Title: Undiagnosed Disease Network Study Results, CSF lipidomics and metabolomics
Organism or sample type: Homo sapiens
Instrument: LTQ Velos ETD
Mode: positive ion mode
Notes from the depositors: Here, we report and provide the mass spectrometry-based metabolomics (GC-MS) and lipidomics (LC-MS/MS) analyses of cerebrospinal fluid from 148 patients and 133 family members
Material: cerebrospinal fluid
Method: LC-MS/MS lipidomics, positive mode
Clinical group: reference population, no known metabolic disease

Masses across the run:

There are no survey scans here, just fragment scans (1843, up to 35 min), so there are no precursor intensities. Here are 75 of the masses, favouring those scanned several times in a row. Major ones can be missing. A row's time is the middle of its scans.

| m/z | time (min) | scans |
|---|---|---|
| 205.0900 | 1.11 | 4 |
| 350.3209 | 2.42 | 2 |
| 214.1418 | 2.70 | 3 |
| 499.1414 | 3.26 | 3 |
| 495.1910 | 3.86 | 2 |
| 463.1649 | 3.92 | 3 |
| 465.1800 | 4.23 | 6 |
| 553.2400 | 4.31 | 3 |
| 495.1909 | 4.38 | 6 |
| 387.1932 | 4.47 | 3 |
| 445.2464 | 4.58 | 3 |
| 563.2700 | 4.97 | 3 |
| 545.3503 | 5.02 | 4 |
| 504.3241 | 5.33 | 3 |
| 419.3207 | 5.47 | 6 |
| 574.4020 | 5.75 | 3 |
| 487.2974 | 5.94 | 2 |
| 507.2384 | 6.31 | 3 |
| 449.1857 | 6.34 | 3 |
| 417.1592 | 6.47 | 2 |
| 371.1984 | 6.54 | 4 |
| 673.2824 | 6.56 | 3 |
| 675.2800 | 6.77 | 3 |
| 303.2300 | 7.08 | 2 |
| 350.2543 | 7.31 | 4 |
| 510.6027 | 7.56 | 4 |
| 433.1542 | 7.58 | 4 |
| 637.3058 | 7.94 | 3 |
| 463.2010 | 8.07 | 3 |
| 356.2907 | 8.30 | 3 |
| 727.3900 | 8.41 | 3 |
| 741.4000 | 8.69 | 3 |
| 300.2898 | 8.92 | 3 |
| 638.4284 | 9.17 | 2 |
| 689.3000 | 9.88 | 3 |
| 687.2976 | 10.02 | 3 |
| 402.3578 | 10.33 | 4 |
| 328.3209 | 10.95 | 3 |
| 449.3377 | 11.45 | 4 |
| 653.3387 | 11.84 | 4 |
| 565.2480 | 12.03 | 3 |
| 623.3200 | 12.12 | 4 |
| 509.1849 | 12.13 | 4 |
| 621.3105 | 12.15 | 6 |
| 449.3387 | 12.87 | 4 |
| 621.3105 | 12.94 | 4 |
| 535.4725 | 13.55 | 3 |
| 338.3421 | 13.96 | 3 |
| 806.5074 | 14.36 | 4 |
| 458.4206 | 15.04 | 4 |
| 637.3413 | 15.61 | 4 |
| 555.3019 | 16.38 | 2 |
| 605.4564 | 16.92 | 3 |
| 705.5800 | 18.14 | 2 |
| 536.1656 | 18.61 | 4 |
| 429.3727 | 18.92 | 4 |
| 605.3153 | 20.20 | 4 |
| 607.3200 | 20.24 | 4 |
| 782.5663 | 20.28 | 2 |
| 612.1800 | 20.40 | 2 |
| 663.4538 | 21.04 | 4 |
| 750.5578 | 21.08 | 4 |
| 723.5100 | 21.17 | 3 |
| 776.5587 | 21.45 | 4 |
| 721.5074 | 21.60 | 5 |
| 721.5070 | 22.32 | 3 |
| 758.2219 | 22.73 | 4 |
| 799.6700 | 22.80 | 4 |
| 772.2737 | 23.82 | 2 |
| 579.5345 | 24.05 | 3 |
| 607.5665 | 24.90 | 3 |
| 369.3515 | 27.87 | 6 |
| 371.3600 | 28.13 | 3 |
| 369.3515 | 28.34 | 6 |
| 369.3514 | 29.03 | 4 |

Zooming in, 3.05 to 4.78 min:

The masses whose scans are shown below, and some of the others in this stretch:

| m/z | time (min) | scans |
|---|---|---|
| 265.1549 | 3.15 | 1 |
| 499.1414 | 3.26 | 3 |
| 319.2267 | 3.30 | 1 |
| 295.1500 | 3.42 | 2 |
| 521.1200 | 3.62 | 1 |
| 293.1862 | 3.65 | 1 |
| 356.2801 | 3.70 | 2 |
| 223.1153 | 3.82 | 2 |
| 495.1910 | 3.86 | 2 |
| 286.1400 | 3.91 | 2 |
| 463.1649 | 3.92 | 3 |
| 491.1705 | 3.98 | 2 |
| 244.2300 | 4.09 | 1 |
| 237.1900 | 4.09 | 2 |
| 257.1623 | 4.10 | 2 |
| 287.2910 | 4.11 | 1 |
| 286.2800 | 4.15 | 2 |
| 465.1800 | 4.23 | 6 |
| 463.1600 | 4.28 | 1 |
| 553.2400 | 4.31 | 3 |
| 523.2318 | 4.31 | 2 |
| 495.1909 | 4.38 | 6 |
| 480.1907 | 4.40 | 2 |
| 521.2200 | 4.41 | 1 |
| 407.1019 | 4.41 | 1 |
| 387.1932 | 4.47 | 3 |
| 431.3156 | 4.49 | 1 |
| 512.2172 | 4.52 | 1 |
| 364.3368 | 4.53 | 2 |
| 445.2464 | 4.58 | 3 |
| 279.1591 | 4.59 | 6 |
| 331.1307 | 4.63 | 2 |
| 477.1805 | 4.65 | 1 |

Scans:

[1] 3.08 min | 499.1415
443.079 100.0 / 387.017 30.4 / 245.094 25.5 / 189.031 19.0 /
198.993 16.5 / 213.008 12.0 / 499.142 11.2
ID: Ranked ion formulas (unconfirmed): C24H28NaO8S+, score 0.15. Mass differences fit C4H8 to 443.079.

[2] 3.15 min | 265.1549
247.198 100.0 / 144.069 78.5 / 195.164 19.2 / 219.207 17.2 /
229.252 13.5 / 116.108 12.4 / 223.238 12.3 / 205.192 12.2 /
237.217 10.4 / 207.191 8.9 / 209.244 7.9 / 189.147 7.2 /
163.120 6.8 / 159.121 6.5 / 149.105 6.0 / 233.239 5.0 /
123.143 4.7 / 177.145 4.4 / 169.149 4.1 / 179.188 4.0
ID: Ion formula probably C14H21N2O3+. Some main peaks are unassigned, so the spectrum may be mixed.

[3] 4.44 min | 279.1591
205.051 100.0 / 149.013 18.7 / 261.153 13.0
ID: Ion formula C16H23O4+; adduct and structure open. This scan alone may not settle the call. Some main peaks are unassigned, so the spectrum may be mixed.

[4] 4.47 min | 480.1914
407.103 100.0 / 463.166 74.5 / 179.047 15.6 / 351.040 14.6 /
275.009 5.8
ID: Ranked ion formulas (unconfirmed): C29H26N3O4+, score 0.53; C24H31N3NaO4S+, score 0.28. Mass differences fit NH3 to 463.166.

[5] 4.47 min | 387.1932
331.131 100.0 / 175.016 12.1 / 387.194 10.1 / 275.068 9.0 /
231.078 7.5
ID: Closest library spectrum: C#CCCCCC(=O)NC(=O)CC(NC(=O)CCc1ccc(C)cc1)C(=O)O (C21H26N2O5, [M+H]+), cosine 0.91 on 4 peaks; too weak to name it. Ranked ion formulas (unconfirmed): C19H32O6P+, score 0.36. Mass differences fit C4H8 to 331.131.

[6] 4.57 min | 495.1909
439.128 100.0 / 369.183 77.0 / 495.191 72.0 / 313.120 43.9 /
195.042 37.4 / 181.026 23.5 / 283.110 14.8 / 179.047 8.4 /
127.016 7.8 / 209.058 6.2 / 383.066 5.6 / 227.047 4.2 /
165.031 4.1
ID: Ranked ion formulas (unconfirmed): C21H37O9P2+, score 0.22. Mass differences fit C4H8 to 439.128.

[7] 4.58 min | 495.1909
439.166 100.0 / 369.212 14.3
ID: Ranked ion formulas (unconfirmed): C21H37O9P2+, score 0.22.

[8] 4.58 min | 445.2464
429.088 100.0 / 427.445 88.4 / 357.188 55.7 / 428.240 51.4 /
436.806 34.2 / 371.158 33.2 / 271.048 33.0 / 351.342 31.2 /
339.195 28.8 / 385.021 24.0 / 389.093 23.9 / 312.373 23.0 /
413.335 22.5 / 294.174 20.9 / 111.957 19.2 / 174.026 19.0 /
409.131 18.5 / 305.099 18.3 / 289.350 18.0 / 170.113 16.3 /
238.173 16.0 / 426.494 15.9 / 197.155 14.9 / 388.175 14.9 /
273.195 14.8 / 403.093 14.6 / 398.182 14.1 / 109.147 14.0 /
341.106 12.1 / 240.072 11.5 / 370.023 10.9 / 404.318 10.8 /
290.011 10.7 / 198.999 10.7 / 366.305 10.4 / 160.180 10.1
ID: Ion formula probably C24H29N8O+. This ion alone may not settle the call. Some main peaks are unassigned, so the spectrum may be mixed.

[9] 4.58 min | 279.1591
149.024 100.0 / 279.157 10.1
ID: [M+H]+ of C16H22O4; a weak lead is Dibutyl phthalate, CCCCOC(=O)c1ccccc1C(=O)OCCCC or something close to it. Likely class: Benzene and substituted derivatives.

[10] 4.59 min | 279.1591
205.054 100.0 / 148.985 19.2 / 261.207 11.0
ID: Ion formula C16H23O4+; adduct and structure open. This scan alone may not settle the call. Some main peaks are unassigned, so the spectrum may be mixed.

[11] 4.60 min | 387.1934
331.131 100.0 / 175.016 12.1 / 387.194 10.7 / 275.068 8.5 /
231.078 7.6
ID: Ion formula probably C22H23N6O+. This ion alone may not settle the call.

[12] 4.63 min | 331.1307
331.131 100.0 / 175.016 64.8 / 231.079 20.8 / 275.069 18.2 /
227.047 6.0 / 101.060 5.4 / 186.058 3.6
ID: Ion formula probably C15H24O6P+.
Chance of each structure for C15H23O6P [M+H]+: CCCCOP(=O)(OCC1(CO)COC1)Oc1ccccc1 (in silico): 15% | something else: 85%

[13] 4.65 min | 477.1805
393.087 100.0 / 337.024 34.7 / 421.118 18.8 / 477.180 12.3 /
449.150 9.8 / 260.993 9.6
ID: Ranked ion formulas (unconfirmed): C21H33O10S+, score 0.25. Mass differences fit C4H8 to 421.118.

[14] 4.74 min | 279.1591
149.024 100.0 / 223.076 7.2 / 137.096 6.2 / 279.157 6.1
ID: [M+H]+ of C16H22O4; a weak lead is Dibutyl phthalate, CCCCOC(=O)c1ccccc1C(=O)OCCCC or something close to it. Likely class: Benzene and substituted derivatives.

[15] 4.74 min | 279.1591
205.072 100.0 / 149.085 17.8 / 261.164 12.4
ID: Ion formula C16H23O4+; adduct and structure open. This scan alone may not settle the call. Some main peaks are unassigned, so the spectrum may be mixed.

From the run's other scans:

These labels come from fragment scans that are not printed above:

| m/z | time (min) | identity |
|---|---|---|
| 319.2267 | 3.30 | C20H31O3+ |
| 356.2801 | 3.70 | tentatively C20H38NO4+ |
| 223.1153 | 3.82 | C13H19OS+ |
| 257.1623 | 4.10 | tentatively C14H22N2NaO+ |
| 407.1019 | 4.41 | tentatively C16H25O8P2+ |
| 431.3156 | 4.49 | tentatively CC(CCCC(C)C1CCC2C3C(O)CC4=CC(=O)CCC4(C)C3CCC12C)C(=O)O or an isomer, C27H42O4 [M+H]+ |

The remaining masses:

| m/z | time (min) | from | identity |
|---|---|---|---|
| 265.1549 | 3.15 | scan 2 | tentatively C14H21N2O3+ (the spectrum may be mixed) |
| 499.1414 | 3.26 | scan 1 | unlabelled |
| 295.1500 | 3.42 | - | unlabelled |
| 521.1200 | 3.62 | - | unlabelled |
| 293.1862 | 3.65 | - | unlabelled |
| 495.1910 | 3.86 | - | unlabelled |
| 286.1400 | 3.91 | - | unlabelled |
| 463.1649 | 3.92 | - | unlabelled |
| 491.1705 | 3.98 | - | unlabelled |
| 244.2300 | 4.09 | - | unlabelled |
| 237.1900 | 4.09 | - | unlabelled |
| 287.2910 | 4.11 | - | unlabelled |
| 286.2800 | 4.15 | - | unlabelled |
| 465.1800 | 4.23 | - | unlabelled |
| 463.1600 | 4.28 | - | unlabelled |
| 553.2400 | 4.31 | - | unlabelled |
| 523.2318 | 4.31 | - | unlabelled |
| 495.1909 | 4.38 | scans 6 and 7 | unlabelled |
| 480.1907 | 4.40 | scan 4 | unlabelled |
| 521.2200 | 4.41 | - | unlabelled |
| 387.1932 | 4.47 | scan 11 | tentatively C22H23N6O+ |
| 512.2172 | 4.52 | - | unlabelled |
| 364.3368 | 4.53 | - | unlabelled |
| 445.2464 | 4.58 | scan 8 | tentatively C24H29N8O+ (the spectrum may be mixed) |
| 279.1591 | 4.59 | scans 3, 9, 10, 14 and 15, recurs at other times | tentatively Dibutyl phthalate or an isomer, C16H22O4 [M+H]+, usually a lab contaminant (perhaps background, or a peak's tail) |
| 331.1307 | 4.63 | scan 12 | tentatively C15H24O6P+ |
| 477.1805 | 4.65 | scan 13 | unlabelled |